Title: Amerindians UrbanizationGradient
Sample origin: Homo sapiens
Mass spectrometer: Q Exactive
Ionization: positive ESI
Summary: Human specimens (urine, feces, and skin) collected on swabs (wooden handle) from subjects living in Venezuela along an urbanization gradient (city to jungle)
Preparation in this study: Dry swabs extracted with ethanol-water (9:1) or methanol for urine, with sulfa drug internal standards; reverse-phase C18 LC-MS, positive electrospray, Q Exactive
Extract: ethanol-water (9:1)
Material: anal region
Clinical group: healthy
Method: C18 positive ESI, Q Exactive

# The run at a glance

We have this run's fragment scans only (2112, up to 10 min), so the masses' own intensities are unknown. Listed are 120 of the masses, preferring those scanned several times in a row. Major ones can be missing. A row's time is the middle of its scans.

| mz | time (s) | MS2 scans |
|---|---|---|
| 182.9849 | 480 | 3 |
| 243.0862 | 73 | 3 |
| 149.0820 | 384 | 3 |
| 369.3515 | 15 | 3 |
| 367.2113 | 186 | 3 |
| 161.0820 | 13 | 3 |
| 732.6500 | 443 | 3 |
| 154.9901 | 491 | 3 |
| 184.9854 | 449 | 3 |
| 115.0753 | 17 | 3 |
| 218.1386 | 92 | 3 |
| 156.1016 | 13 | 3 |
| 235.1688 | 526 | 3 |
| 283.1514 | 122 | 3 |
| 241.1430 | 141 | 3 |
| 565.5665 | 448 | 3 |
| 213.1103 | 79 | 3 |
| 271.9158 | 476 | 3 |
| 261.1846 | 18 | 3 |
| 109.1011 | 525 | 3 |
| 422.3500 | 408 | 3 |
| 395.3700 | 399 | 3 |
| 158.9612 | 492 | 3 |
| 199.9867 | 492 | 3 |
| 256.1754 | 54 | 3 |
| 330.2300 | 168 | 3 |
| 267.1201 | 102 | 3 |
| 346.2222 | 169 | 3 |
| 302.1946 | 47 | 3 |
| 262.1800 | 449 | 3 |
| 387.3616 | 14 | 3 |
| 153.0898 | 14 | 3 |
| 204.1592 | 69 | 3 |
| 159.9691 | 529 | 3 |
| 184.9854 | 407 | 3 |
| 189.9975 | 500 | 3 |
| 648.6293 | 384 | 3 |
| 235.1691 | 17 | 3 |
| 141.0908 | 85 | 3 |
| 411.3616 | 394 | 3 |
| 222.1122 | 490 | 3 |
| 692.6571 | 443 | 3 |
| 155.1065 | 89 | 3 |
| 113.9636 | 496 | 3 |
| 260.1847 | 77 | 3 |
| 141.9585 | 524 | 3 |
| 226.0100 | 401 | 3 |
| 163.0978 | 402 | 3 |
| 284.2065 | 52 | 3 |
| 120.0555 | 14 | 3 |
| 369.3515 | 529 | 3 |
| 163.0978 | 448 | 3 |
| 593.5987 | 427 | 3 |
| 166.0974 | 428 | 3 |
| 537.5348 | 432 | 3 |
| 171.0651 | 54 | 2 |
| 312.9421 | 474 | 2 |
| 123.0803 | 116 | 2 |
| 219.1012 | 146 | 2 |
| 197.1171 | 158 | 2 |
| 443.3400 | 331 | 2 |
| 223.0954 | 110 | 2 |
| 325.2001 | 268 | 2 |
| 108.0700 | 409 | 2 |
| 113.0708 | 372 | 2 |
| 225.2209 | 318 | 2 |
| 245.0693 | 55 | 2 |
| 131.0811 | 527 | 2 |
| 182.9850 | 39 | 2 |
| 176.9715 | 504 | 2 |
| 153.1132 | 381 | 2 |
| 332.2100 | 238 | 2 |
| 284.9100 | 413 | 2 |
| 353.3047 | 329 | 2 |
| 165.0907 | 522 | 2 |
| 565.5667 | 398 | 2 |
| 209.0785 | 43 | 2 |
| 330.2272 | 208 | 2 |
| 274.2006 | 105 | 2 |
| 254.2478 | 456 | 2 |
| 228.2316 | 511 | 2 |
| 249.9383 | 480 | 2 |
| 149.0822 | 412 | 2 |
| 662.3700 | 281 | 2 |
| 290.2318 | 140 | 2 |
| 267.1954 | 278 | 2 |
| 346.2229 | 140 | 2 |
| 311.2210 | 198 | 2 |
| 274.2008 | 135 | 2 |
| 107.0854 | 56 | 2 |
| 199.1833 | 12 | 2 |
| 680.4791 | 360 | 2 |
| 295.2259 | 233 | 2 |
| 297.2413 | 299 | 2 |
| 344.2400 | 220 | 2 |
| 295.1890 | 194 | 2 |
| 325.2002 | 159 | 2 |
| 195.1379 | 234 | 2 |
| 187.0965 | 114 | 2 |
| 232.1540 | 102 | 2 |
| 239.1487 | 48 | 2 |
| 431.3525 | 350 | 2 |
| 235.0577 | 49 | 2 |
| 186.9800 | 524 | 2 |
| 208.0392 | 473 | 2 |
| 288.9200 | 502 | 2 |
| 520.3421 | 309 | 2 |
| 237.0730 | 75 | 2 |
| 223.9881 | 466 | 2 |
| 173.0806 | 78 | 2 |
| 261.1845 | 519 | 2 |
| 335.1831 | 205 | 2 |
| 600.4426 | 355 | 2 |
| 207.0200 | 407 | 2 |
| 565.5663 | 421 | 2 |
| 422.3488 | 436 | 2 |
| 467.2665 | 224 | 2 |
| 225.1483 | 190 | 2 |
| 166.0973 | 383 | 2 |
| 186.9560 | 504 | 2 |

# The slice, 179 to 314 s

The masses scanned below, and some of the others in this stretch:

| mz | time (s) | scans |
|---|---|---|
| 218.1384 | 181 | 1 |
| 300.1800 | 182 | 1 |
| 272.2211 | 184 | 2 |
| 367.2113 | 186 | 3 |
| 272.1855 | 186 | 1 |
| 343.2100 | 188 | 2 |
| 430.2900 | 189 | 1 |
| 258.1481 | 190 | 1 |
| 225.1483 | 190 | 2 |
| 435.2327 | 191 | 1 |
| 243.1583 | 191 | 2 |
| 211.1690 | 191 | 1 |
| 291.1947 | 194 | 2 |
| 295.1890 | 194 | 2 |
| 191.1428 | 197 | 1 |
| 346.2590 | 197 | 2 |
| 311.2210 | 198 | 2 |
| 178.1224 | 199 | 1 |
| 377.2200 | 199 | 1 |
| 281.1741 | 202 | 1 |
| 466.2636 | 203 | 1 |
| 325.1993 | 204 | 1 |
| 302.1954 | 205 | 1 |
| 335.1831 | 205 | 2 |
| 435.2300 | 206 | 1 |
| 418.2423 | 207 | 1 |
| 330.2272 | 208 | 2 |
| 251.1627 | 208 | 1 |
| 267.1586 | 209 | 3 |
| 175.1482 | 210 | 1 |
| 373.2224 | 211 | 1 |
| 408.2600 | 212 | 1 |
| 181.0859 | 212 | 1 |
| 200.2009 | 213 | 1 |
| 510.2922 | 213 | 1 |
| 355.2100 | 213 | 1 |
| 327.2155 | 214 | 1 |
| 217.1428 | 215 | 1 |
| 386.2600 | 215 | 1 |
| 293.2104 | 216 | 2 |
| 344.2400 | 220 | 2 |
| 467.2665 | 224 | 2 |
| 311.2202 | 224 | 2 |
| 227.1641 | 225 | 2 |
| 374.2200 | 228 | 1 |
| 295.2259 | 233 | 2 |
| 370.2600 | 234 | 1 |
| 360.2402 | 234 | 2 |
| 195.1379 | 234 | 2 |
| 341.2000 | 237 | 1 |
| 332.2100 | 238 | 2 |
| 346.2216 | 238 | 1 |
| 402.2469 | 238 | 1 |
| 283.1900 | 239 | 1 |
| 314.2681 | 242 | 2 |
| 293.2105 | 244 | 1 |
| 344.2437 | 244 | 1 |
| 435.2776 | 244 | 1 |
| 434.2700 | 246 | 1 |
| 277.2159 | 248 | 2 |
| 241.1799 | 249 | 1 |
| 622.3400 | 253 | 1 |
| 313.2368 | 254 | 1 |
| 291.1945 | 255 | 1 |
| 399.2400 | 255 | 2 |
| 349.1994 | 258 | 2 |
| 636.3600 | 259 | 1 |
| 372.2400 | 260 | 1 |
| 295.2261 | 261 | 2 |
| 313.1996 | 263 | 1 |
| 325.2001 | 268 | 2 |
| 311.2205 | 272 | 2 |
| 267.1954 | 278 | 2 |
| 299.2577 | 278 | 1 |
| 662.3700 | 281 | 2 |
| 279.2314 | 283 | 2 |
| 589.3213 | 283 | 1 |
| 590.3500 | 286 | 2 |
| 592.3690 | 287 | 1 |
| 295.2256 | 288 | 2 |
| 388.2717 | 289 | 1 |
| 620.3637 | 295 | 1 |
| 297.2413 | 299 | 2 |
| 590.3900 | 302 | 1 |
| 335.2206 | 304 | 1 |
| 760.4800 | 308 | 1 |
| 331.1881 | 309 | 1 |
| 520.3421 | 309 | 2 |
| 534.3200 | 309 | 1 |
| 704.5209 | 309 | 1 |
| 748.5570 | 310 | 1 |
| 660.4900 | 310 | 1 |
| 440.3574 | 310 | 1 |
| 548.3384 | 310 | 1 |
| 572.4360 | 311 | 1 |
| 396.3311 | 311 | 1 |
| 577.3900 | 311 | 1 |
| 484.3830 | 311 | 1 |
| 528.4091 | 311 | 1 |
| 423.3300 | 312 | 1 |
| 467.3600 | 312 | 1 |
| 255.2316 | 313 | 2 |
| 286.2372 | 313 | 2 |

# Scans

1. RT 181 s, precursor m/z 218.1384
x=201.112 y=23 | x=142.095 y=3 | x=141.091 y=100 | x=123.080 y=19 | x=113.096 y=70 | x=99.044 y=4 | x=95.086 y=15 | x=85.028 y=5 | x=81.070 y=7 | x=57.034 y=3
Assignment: Ion formula C10H20NO4+; adduct and structure open. (p = 1.00).
Peak assignments: 201.112 C10H17O4+ (NH3 lost); 141.091 C8H13O2+ (C2H7NO2 lost); 113.096 C7H13O+ (C3H7NO3 lost); 99.044 C5H7O2+ (C5H13NO2 lost); 95.086 C7H11+ (C3H9NO4 lost); 85.028 C4H5O2+ (C6H15NO2 lost); 81.070 C6H9+ (C4H11NO4 lost)

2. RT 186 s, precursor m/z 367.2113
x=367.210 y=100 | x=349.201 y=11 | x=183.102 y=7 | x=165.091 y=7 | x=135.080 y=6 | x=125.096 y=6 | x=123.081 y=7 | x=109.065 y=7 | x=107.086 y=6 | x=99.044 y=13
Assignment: Ion formula C20H31O6+; adduct and structure open. (p = 0.97).
Peak assignments: 367.210 C20H31O6+ (precursor); 349.201 C20H29O5+ (H2O lost); 183.102 C10H15O3+ (C10H16O3 lost); 165.091 C10H13O2+; 135.080 C9H11O+; 109.065 C7H9O+; 107.086 C8H11+; 99.044 C5H7O2+

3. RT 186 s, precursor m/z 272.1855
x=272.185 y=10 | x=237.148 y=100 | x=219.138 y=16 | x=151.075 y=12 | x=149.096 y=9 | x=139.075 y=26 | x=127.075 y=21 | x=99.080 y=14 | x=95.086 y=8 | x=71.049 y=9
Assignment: Likely formula C14H22O4 ([M+NH4]+, ion C14H26NO4+). (p = 0.97).
Ranked candidates for C14H22O4 [M+NH4]+: tetradecane-2,5,8,11-tetrone, CCCC(=O)CCC(=O)CCC(=O)CCC(C)=O, p=15%; not listed, p=85%
Peak assignments: 272.185 C14H26NO4+ (precursor); 237.148 C14H21O3+ (H2O + NH3 lost); 219.138 C14H19O2+ (2 H2O + NH3 lost); 149.096 C10H13O+; 139.075 C8H11O2+ (C6H15NO2 lost); 127.075 C7H11O2+ (C7H15NO2 lost); 99.080 C6H11O+ (C8H15NO3 lost); 95.086 C7H11+ (C7H15NO4 lost); 71.049 C4H7O+

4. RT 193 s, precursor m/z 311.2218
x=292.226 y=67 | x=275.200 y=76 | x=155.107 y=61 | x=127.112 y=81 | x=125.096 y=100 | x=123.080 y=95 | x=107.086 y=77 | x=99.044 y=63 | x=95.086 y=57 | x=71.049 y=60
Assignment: Ion formula C18H31O4+; adduct and structure open. (p = 1.00).
Peak assignments: 275.200 C18H27O2+ (2 H2O lost); 155.107 C9H15O2+ (C9H16O2 lost); 127.112 C8H15O+ (C10H16O3 lost); 107.086 C8H11+; 99.044 C5H7O2+; 95.086 C7H11+; 71.049 C4H7O+

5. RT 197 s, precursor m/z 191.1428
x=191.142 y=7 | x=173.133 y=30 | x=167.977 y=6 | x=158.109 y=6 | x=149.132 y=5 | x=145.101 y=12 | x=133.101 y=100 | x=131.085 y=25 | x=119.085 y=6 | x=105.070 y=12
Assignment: Ion formula C13H19O+; adduct and structure open. (p = 1.00).
Peak assignments: 191.142 C13H19O+ (precursor); 173.133 C13H17+ (H2O lost); 149.132 C11H17+ (C2H2O lost); 145.101 C11H13+ (C2H6O lost); 131.085 C10H11+ (C3H8O lost); 119.085 C9H11+ (C4H8O lost); 105.070 C8H9+ (C5H10O lost)

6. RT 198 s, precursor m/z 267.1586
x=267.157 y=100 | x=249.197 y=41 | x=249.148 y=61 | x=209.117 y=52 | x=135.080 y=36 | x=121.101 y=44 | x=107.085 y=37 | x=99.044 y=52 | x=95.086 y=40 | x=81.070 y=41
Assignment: Ion formula C15H23O4+; adduct and structure open. (p = 1.00).
Peak assignments: 267.157 C15H23O4+ (precursor); 249.148 C15H21O3+ (H2O lost); 209.117 C12H17O3+ (C3H6O lost); 135.080 C9H11O+ (C6H12O3 lost); 107.085 C8H11+ (C7H12O4 lost); 99.044 C5H7O2+ (C10H16O2 lost); 95.086 C7H11+ (C8H12O4 lost); 81.070 C6H9+ (C9H14O4 lost)

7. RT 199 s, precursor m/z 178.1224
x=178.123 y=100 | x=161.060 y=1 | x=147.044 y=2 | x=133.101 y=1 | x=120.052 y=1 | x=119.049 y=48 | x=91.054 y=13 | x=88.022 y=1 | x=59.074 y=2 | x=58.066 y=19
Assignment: Ion formula C11H16NO+; adduct and structure open. (p = 1.00).
Ranked candidates for C11H16NO [M]+: (2-formylphenyl)methyl-trimethylazanium, C[N+](C)(C)Cc1ccccc1C=O, p=16%; trimethyl(phenacyl)azanium, C[N+](C)(C)CC(=O)c1ccccc1, p=9%; (3-formylphenyl)methyl-trimethylazanium, C[N+](C)(C)Cc1cccc(C=O)c1, p=6%; not listed, p=69%
Peak assignments: 178.123 C11H16NO+ (precursor); 119.049 C8H7O+ (C3H9N lost); 91.054 C7H7+ (C4H9NO lost); 58.066 C3H8N+ (C8H8O lost)

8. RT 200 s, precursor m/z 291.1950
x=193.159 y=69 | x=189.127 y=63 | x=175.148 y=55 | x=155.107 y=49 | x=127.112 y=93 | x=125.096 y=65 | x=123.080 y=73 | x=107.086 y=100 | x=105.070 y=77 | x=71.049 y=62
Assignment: Ion formula C18H27O3+; adduct and structure open. (p = 0.99).
Peak assignments: 193.159 C13H21O+ (C5H6O2 lost); 189.127 C13H17O+ (C5H10O2 lost); 175.148 C13H19+ (C5H8O3 lost); 155.107 C9H15O2+ (C9H12O lost); 127.112 C8H15O+ (C10H12O2 lost); 107.086 C8H11+ (C10H16O3 lost); 105.070 C8H9+ (C10H18O3 lost); 71.049 C4H7O+

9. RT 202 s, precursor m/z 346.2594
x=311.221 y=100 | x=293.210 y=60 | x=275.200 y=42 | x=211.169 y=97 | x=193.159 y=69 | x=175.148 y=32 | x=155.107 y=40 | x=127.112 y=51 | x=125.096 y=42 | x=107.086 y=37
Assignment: Likely formula C18H32O5 ([M+NH4]+, ion C18H36NO5+). (p = 0.92).
Peak assignments: 311.221 C18H31O4+ (H2O + NH3 lost); 293.210 C18H29O3+ (2 H2O + NH3 lost); 275.200 C18H27O2+; 211.169 C13H23O2+ (C5H13NO3 lost); 175.148 C13H19+; 155.107 C9H15O2+ (C9H21NO3 lost); 127.112 C8H15O+; 107.086 C8H11+

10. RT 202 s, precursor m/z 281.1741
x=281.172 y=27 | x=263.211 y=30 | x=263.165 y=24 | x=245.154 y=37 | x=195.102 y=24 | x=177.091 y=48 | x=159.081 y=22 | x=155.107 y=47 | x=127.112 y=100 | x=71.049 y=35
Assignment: Ion formula C16H25O4+; adduct and structure open. (p = 0.99).
Peak assignments: 281.172 C16H25O4+ (precursor); 263.165 C16H23O3+ (H2O lost); 245.154 C16H21O2+ (2 H2O lost); 195.102 C11H15O3+ (C5H10O lost); 177.091 C11H13O2+ (C5H12O2 lost); 155.107 C9H15O2+ (C7H10O2 lost); 127.112 C8H15O+ (C8H10O3 lost); 71.049 C4H7O+

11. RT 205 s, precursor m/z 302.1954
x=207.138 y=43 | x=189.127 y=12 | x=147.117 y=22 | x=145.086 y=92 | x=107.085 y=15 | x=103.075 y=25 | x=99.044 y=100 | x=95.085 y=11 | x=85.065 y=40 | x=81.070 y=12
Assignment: Likely formula C15H24O5 ([M+NH4]+, ion C15H28NO5+). (p = 0.96).
Peak assignments: 207.138 C13H19O2+; 189.127 C13H17O+; 147.117 C11H15+; 145.086 C7H13O3+ (C8H15NO2 lost); 107.085 C8H11+ (C7H17NO5 lost); 103.075 C5H11O2+ (C10H17NO3 lost); 99.044 C5H7O2+; 95.085 C7H11+; 85.065 C5H9O+; 81.070 C6H9+

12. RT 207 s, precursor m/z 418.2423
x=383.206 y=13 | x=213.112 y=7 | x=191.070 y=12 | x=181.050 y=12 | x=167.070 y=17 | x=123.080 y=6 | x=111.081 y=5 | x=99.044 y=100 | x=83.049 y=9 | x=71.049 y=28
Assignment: Likely formula C20H32O8 ([M+NH4]+, ion C20H36NO8+). (p = 0.92).
Peak assignments: 383.206 C20H31O7+ (H2O + NH3 lost); 213.112 C11H17O4+; 191.070 C11H11O3+; 181.050 C9H9O4+; 167.070 C9H11O3+; 111.081 C7H11O+; 99.044 C5H7O2+; 83.049 C5H7O+; 71.049 C4H7O+

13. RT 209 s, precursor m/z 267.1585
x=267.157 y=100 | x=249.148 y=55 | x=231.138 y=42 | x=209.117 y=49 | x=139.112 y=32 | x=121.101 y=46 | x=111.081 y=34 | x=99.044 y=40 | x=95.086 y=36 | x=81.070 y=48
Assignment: Ion formula C15H23O4+; adduct and structure open. (p = 1.00).
Peak assignments: 267.157 C15H23O4+ (precursor); 249.148 C15H21O3+ (H2O lost); 231.138 C15H19O2+ (2 H2O lost); 209.117 C12H17O3+ (C3H6O lost); 139.112 C9H15O+ (C6H8O3 lost); 111.081 C7H11O+ (C8H12O3 lost); 99.044 C5H7O2+ (C10H16O2 lost); 95.086 C7H11+ (C8H12O4 lost); 81.070 C6H9+ (C9H14O4 lost)

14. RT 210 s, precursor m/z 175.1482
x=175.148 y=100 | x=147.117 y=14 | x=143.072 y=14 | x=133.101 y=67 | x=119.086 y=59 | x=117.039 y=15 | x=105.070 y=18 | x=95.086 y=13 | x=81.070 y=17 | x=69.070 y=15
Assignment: Ion formula C13H19+; adduct and structure open. (p = 1.00).
Peak assignments: 175.148 C13H19+ (precursor); 147.117 C11H15+ (C2H4 lost); 119.086 C9H11+ (C4H8 lost); 105.070 C8H9+ (C5H10 lost); 95.086 C7H11+ (C6H8 lost); 81.070 C6H9+ (C7H10 lost); 69.070 C5H9+ (C8H10 lost)

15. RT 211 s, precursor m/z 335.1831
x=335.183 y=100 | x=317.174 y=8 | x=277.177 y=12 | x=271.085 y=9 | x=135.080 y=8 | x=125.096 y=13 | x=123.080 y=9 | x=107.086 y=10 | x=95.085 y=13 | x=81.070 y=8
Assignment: Ion formula C17H28NaO5+; adduct and structure open. This ion alone may not settle the call. (p = 0.90).
Peak assignments: 335.183 C17H28NaO5+ (precursor); 277.177 C15H26NaO3+ (C2H2O2 lost); 135.080 C9H11O+; 107.086 C8H11+; 95.085 C7H11+; 81.070 C6H9+

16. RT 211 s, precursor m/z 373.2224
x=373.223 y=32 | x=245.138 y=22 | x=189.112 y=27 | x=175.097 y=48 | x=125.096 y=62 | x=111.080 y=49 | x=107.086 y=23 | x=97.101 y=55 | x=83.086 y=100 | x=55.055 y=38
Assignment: Best ion formula, uncertain: C19H33O7+. (p = 0.88).
Peak assignments: 373.223 C19H33O7+ (precursor); 245.138 C12H21O5+ (C7H12O2 lost); 189.112 C9H17O4+ (C10H16O3 lost); 175.097 C8H15O4+ (C11H18O3 lost); 111.080 C7H11O+; 107.086 C8H11+; 97.101 C7H13+; 83.086 C6H11+; 55.055 C4H7+

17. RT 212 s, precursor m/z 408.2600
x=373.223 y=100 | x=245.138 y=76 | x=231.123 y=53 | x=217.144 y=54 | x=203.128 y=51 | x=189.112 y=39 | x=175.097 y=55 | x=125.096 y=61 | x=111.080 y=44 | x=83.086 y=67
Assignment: Likely formula C19H34O8 ([M+NH4]+, ion C19H38NO8+). (p = 0.99).
Peak assignments: 373.223 C19H33O7+ (H2O + NH3 lost); 245.138 C12H21O5+ (C7H17NO3 lost); 231.123 C11H19O5+ (C8H19NO3 lost); 217.144 C11H21O4+ (C8H17NO4 lost); 203.128 C10H19O4+; 189.112 C9H17O4+; 175.097 C8H15O4+; 111.080 C7H11O+; 83.086 C6H11+

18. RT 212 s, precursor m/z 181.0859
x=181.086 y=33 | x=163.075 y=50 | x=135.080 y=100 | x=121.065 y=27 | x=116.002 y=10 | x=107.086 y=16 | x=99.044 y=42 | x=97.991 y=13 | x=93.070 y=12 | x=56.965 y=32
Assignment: Ion formula C10H13O3+; adduct and structure open. (p = 1.00).
Peak assignments: 181.086 C10H13O3+ (precursor); 163.075 C10H11O2+ (H2O lost); 135.080 C9H11O+ (CH2O2 lost); 121.065 C8H9O+ (C2H4O2 lost); 107.086 C8H11+ (C2H2O3 lost); 99.044 C5H7O2+ (C5H6O lost); 93.070 C7H9+ (C3H4O3 lost)

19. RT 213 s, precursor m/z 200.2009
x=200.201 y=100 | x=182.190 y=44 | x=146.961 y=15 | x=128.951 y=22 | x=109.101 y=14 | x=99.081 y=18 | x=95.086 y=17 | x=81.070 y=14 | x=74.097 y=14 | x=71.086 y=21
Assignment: Ion formula C12H26NO+; adduct and structure open. (p = 0.99).
Peak assignments: 200.201 C12H26NO+ (precursor); 182.190 C12H24N+ (H2O lost); 109.101 C8H13+; 99.081 C6H11O+ (C6H15N lost); 95.086 C7H11+; 81.070 C6H9+; 74.097 C4H12N+ (C8H14O lost); 71.086 C5H11+ (C7H15NO lost)

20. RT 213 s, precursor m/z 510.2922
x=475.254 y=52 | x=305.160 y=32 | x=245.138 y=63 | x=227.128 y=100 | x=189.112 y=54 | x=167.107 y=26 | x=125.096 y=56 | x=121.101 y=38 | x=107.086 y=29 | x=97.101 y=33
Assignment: Likely formula C23H40O11 ([M+NH4]+, ion C23H44NO11+). (p = 1.00).
Peak assignments: 475.254 C23H39O10+ (H2O + NH3 lost); 305.160 C14H25O7+; 245.138 C12H21O5+; 227.128 C12H19O4+; 189.112 C9H17O4+; 167.107 C10H15O2+; 107.086 C8H11+; 97.101 C7H13+

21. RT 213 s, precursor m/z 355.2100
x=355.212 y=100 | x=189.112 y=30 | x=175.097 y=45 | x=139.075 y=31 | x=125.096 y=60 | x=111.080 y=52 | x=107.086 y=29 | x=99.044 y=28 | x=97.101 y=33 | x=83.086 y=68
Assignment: Elutes with scan 17, and the two masses fit one molecule, C19H34O8, as [M+NH4]+ there and [M+H-2H2O]+ here. The ion is then C19H31O6+.
Peak assignments: 355.212 C19H31O6+ (precursor); 189.112 C9H17O4+ (C10H14O2 lost); 175.097 C8H15O4+ (C11H16O2 lost); 139.075 C8H11O2+; 111.080 C7H11O+; 107.086 C8H11+; 99.044 C5H7O2+; 97.101 C7H13+; 83.086 C6H11+

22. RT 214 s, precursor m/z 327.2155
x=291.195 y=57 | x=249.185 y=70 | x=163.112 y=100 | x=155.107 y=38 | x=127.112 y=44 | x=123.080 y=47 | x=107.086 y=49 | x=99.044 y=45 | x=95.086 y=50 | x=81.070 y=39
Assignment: Ion formula C18H31O5+; adduct and structure open. (p = 0.99).
Peak assignments: 291.195 C18H27O3+ (2 H2O lost); 249.185 C16H25O2+ (C2H6O3 lost); 163.112 C11H15O+ (C7H16O4 lost); 155.107 C9H15O2+ (C9H16O3 lost); 127.112 C8H15O+; 107.086 C8H11+; 99.044 C5H7O2+; 95.086 C7H11+; 81.070 C6H9+

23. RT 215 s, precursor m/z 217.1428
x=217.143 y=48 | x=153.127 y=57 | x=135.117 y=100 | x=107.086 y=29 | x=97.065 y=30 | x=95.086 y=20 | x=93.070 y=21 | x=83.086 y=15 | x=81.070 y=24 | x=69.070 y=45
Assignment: Ion formula C11H21O4+; adduct and structure open. (p = 1.00).
Peak assignments: 217.143 C11H21O4+ (precursor); 153.127 C10H17O+ (CH2O2 + H2O lost); 135.117 C10H15+; 107.086 C8H11+; 97.065 C6H9O+ (C5H12O3 lost); 95.086 C7H11+ (C4H10O4 lost); 93.070 C7H9+; 83.086 C6H11+ (C5H10O4 lost); 81.070 C6H9+ (C5H12O4 lost); 69.070 C5H9+ (C6H12O4 lost)

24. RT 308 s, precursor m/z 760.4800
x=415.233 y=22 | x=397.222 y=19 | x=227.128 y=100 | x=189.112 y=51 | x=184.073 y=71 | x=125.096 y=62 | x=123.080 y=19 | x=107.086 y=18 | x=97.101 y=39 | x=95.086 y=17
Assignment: By mass alone: 107.086 C8H11+, 97.101 C7H13+, 95.086 C7H11+.

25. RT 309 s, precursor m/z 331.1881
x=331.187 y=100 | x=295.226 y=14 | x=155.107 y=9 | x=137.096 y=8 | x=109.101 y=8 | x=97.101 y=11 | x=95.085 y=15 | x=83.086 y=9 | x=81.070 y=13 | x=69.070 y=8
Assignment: Best ion formula, uncertain: C18H28NaO4+. (p = 0.77).
Peak assignments: 331.187 C18H28NaO4+ (precursor); 155.107 C9H15O2+ (C9H13NaO2 lost); 137.096 C9H13O+ (C9H15NaO3 lost); 109.101 C8H13+; 97.101 C7H13+; 95.085 C7H11+; 83.086 C6H11+; 81.070 C6H9+; 69.070 C5H9+

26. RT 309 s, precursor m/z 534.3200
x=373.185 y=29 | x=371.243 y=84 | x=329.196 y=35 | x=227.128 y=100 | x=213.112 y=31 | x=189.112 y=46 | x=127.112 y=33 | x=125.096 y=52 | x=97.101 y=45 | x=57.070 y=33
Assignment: Candidate ion formulas, none certain: C26H49NO8P+ 0.36. By mass alone: 97.101 C7H13+, 57.070 C4H9+.

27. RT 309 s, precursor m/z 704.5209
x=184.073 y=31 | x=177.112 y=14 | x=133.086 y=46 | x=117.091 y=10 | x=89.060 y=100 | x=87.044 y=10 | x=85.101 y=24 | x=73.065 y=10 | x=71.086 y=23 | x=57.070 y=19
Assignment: Candidate ion formulas, none certain: C38H75NO8P+ 0.70. Top candidate: [M+H]+ of C38H74NO8P. Assuming C38H75NO8P+: assigned ions: 184.073 C5H15NO4P+, 117.091 C6H13O2+, 87.044 C4H7O2+, 85.101 C6H13+, 73.065 C4H9O+, 71.086 C5H11+, 57.070 C4H9+.

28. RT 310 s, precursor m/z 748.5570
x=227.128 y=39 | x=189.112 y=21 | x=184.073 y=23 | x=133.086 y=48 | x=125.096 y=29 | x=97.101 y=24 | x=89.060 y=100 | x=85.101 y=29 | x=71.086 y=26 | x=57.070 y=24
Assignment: Best ion formula, uncertain: C38H79NNaO11+. This ion alone may not settle the call. (p = 0.54).
Peak assignments: 227.128 C12H19O4+; 189.112 C9H17O4+; 97.101 C7H13+; 85.101 C6H13+; 71.086 C5H11+; 57.070 C4H9+

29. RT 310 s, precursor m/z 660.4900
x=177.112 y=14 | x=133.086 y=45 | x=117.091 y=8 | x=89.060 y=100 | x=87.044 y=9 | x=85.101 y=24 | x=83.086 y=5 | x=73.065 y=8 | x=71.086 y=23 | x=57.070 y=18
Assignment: Tentatively CCCCCCCCCCOCCOCCOCCOCCOCCOCCOCCOCCOCCOCCOCCO or a related isomer (C32H66O12, [M+NH4]+). (p = 0.60). Class: Organooxygen compounds.
Peak assignments: 177.112 C8H17O4+; 117.091 C6H13O2+; 89.060 C4H9O2+; 87.044 C4H7O2+; 85.101 C6H13+; 83.086 C6H11+; 73.065 C4H9O+; 71.086 C5H11+; 57.070 C4H9+

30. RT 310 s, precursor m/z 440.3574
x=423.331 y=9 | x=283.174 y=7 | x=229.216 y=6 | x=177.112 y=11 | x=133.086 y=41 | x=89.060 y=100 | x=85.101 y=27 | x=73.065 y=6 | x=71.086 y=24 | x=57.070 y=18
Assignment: Tentatively CCCCCCCCCCOCCOCCOCCOCCOCCOCCO or a related isomer (C22H46O7, [M+NH4]+). (p = 0.64).
Peak assignments: 423.331 C22H47O7+ (NH3 lost); 283.174 C12H27O7+ (C10H23N lost); 229.216 C14H29O2+; 177.112 C8H17O4+; 89.060 C4H9O2+; 85.101 C6H13+; 73.065 C4H9O+; 71.086 C5H11+; 57.070 C4H9+

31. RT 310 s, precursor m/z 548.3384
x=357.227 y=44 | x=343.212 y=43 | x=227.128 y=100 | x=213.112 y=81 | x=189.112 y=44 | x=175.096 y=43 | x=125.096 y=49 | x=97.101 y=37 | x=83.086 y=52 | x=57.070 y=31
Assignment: Tentatively CCCCCCCC(=O)OCC(COC(=O)CCC(=O)OC(C)CC(=O)O)OC(=O)CCCCCCC or a related isomer (C27H46O10, [M+NH4]+). (p = 0.51).
Peak assignments: 357.227 C19H33O6+ (C8H17NO4 lost); 343.212 C18H31O6+; 227.128 C12H19O4+; 213.112 C11H17O4+; 189.112 C9H17O4+; 175.096 C8H15O4+; 97.101 C7H13+; 83.086 C6H11+; 57.070 C4H9+

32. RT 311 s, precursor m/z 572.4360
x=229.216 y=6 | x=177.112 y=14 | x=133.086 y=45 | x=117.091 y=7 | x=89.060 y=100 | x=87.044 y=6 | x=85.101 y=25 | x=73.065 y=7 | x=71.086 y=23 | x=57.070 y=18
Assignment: Tentatively CCCCCCCCCCOCCOCCOCCOCCOCCOCCOCCOCCOCCO or a related isomer (C28H58O10, [M+NH4]+). (p = 0.54).
Peak assignments: 229.216 C14H29O2+; 177.112 C8H17O4+; 117.091 C6H13O2+; 89.060 C4H9O2+; 87.044 C4H7O2+; 85.101 C6H13+; 73.065 C4H9O+; 71.086 C5H11+; 57.070 C4H9+

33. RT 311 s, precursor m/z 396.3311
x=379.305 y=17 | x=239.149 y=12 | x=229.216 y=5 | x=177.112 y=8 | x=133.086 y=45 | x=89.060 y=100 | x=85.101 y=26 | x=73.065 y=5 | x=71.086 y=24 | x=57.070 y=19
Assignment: Tentatively 2-[2-[2-[2-(2-decoxyethoxy)ethoxy]ethoxy]ethoxy]ethanol, CCCCCCCCCCOCCOCCOCCOCCOCCO or a related isomer (C20H42O6, [M+NH4]+). (p = 0.53). Class: Organooxygen compounds.
Peak assignments: 379.305 C20H43O6+ (NH3 lost); 239.149 C10H23O6+ (C10H23N lost); 177.112 C8H17O4+; 89.060 C4H9O2+; 85.101 C6H13+; 73.065 C4H9O+; 71.086 C5H11+; 57.070 C4H9+

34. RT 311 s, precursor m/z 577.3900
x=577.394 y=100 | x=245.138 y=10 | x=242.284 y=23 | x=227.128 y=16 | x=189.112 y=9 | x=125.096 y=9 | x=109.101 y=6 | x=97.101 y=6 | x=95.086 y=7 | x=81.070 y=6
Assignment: Appears at about the same time as scan 32, and together they fit one molecule, C28H58O10, as [M+NH4]+ there and [M+Na]+ here. That would make the ion C28H58NaO10+.
Peak assignments: 577.394 C28H58NaO10+ (precursor); 245.138 C12H21O5+; 227.128 C12H19O4+; 189.112 C9H17O4+; 109.101 C8H13+; 97.101 C7H13+; 95.086 C7H11+; 81.070 C6H9+

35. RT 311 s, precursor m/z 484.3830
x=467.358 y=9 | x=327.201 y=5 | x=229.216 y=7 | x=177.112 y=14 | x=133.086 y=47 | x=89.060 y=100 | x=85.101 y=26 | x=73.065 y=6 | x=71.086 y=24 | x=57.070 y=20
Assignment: Tentatively CCCCCCCCCCOCCOCCOCCOCCOCCOCCOCCO or a related isomer (C24H50O8, [M+NH4]+). (p = 0.68).
Peak assignments: 467.358 C24H51O8+ (NH3 lost); 327.201 C14H31O8+ (C10H23N lost); 229.216 C14H29O2+; 177.112 C8H17O4+; 89.060 C4H9O2+; 85.101 C6H13+; 73.065 C4H9O+; 71.086 C5H11+; 57.070 C4H9+

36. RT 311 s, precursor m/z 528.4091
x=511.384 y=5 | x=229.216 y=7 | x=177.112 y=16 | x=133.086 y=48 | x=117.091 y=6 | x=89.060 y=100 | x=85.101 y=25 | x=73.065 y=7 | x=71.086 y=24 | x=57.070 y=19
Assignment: [M+NH4]+ of C26H54O9; probably CCCCCCCCCCOCCOCCOCCOCCOCCOCCOCCOCCO or a near isomer. (p = 0.71). Class: Organooxygen compounds.
Peak assignments: 511.384 C26H55O9+ (NH3 lost); 229.216 C14H29O2+; 177.112 C8H17O4+; 117.091 C6H13O2+; 89.060 C4H9O2+; 85.101 C6H13+; 73.065 C4H9O+; 71.086 C5H11+; 57.070 C4H9+

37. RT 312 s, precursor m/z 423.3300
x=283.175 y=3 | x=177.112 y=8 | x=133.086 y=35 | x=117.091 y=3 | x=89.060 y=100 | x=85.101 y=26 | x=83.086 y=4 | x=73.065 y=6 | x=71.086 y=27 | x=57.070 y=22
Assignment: Elutes with scan 30, and the two masses fit one molecule, C22H46O7, as [M+NH4]+ there and [M+H]+ here. Tentatively CCCCCCCCCCOCCOCCOCCOCCOCCOCCO or a related isomer (C22H46O7, [M+H]+). (p = 0.60).
Peak assignments: 177.112 C8H17O4+; 89.060 C4H9O2+; 85.101 C6H13+; 73.065 C4H9O+; 71.086 C5H11+; 57.070 C4H9+

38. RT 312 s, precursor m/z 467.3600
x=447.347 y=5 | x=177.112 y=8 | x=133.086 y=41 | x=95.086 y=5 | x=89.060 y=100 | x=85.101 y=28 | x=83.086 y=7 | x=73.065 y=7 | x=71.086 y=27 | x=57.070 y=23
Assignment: Elutes with scan 35, and together they fit one molecule, C24H50O8, as [M+NH4]+ there and [M+H]+ here. Tentatively CCCCCCCCCCOCCOCCOCCOCCOCCOCCOCCO or a related isomer (C24H50O8, [M+H]+). (p = 0.54). Class: Organooxygen compounds.
Peak assignments: 177.112 C8H17O4+; 95.086 C7H11+; 89.060 C4H9O2+; 85.101 C6H13+; 83.086 C6H11+; 73.065 C4H9O+; 71.086 C5H11+; 57.070 C4H9+

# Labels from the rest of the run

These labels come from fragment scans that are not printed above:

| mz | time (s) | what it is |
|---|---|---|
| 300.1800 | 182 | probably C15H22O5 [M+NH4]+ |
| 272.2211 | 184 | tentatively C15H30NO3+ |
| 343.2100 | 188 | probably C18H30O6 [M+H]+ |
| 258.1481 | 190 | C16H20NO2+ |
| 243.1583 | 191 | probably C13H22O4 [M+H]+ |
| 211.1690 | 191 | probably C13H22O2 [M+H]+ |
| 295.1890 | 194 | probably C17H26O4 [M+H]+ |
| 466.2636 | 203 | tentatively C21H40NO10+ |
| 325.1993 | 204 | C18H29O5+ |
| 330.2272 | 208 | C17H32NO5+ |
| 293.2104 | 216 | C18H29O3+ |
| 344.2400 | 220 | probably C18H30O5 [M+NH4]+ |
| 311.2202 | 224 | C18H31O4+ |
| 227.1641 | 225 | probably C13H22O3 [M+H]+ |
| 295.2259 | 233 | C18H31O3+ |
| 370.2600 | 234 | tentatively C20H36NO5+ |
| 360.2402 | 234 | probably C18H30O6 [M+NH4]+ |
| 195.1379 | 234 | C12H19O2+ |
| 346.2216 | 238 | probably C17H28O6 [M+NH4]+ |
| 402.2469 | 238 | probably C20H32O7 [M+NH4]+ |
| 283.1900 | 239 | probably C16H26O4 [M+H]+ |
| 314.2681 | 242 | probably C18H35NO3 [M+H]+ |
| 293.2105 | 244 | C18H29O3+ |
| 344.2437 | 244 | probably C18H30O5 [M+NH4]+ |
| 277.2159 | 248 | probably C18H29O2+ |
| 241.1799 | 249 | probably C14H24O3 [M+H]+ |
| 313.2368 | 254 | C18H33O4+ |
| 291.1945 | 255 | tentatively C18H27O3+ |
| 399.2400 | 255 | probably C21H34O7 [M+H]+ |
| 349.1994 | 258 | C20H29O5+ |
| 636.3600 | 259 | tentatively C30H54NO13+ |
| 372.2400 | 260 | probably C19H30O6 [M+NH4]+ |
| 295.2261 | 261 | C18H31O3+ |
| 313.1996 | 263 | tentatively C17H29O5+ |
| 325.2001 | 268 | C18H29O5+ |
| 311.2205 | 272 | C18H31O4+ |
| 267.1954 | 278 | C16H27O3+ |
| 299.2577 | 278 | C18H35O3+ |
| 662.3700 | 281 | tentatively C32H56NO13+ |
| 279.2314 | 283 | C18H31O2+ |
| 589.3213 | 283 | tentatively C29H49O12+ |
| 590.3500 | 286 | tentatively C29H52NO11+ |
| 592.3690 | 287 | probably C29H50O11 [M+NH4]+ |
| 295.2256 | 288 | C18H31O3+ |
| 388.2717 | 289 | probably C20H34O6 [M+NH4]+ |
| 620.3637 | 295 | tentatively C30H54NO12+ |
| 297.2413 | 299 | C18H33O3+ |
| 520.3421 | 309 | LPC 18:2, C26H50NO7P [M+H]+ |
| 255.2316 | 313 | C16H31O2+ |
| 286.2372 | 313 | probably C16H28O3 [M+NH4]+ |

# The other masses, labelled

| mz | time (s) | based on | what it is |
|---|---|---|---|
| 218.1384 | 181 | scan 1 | C10H20NO4+ |
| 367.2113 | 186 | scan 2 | C20H31O6+ |
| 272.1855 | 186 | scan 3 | probably C14H22O4 [M+NH4]+ |
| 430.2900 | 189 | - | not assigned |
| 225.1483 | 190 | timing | probably [M+H-H2O]+ of the molecule that gives 243.1583 (C13H22O4) |
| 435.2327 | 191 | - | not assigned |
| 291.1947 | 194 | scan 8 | C18H27O3+ |
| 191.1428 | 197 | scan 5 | C13H19O+ |
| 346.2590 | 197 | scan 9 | probably C18H32O5 [M+NH4]+ |
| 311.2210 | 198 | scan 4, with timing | probably [M+H-H2O]+ of the molecule that gives 346.2590 (C18H32O5) |
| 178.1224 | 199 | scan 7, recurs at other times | C11H16NO+ (perhaps background, or a peak's tail) |
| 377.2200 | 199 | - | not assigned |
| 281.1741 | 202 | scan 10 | C16H25O4+ |
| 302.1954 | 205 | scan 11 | probably C15H24O5 [M+NH4]+ |
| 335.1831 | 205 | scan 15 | probably C17H28NaO5+ |
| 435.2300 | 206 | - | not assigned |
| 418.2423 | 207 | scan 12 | probably C20H32O8 [M+NH4]+ |
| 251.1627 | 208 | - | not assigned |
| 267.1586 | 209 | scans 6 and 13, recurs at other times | C15H23O4+ (perhaps background, or a peak's tail) |
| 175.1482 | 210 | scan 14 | C13H19+ |
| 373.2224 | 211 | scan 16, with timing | probably [M+H-H2O]+ of the molecule that gives 408.2600 (C19H34O8) |
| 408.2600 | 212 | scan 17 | probably C19H34O8 [M+NH4]+ |
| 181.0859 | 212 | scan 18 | C10H13O3+ |
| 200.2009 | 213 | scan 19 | C12H26NO+ |
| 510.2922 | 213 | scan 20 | probably C23H40O11 [M+NH4]+ |
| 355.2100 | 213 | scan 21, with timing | probably [M+H-2H2O]+ of the molecule that gives 408.2600 (C19H34O8) |
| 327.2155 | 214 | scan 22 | C18H31O5+ |
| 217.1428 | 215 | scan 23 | C11H21O4+ |
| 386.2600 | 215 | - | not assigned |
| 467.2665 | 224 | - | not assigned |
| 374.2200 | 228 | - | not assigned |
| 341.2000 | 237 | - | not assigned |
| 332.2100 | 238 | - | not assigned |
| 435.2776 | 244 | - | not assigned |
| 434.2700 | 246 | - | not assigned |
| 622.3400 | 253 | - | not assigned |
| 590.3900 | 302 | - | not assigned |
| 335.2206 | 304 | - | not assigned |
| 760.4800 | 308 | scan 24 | not assigned |
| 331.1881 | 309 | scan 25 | tentatively C18H28NaO4+ |
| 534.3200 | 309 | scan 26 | not assigned |
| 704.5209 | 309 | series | likely a PEG-type polymer or detergent, in a series with steps of C2H4O |
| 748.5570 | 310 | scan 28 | tentatively C38H79NNaO11+ |
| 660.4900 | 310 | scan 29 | tentatively CCCCCCCCCCOCCOCCOCCOCCOCCOCCOCCOCCOCCOCCOCCO or an isomer, C32H66O12 [M+NH4]+, usually a lab contaminant |
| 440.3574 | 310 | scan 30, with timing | probably [M+NH4]+ of the molecule that gives 423.3300 (tentatively CCCCCCCCCCOCCOCCOCCOCCOCCOCCO or an isomer), usually a lab contaminant |
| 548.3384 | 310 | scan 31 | tentatively CCCCCCCC(=O)OCC(COC(=O)CCC(=O)OC(C)CC(=O)O)OC(=O)CCCCCCC or an isomer, C27H46O10 [M+NH4]+ |
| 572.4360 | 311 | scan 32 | tentatively CCCCCCCCCCOCCOCCOCCOCCOCCOCCOCCOCCOCCO or an isomer, C28H58O10 [M+NH4]+, usually a lab contaminant |
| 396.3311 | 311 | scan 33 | tentatively 2-[2-[2-[2-(2-decoxyethoxy)ethoxy]ethoxy]ethoxy]ethanol or an isomer, C20H42O6 [M+NH4]+, usually a lab contaminant |
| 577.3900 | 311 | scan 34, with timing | probably [M+Na]+ of the molecule that gives 572.4360 (tentatively CCCCCCCCCCOCCOCCOCCOCCOCCOCCOCCOCCOCCO or an isomer), usually a lab contaminant |
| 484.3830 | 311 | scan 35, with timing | probably [M+NH4]+ of the molecule that gives 467.3600 (tentatively CCCCCCCCCCOCCOCCOCCOCCOCCOCCOCCO or an isomer), usually a lab contaminant |
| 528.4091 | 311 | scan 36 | likely CCCCCCCCCCOCCOCCOCCOCCOCCOCCOCCOCCO or an isomer, C26H54O9 [M+NH4]+, usually a lab contaminant |
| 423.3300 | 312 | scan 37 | tentatively CCCCCCCCCCOCCOCCOCCOCCOCCOCCO or an isomer, C22H46O7 [M+H]+, usually a lab contaminant |
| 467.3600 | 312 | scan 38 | tentatively CCCCCCCCCCOCCOCCOCCOCCOCCOCCOCCO or an isomer, C24H50O8 [M+H]+, usually a lab contaminant |

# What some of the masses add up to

- At 191 s, 2 masses probably come from one molecule, C13H22O4: 243.1583 [M+H]+ and 225.1483 [M+H-H2O]+.
- At 197 s, 2 masses probably come from one molecule, C18H32O5: 346.2590 [M+NH4]+ and 311.2210 [M+H-H2O]+.
- At 212 s, 3 masses probably come from one molecule, C19H34O8: 408.2600 [M+NH4]+, 373.2224 [M+H-H2O]+ and 355.2100 [M+H-2H2O]+.
- At 311 s, 2 masses probably come from one molecule, tentatively CCCCCCCCCCOCCOCCOCCOCCOCCOCCOCCOCCOCCO or an isomer (C28H58O10), usually a lab contaminant: 572.4360 [M+NH4]+ and 577.3900 [M+Na]+.
- At 312 s, 2 masses probably come from one molecule, tentatively CCCCCCCCCCOCCOCCOCCOCCOCCOCCO or an isomer (C22H46O7), usually a lab contaminant: 423.3300 [M+H]+ and 440.3574 [M+NH4]+.
- At 312 s, 2 masses probably come from one molecule, tentatively CCCCCCCCCCOCCOCCOCCOCCOCCOCCOCCO or an isomer (C24H50O8), usually a lab contaminant: 467.3600 [M+H]+ and 484.3830 [M+NH4]+.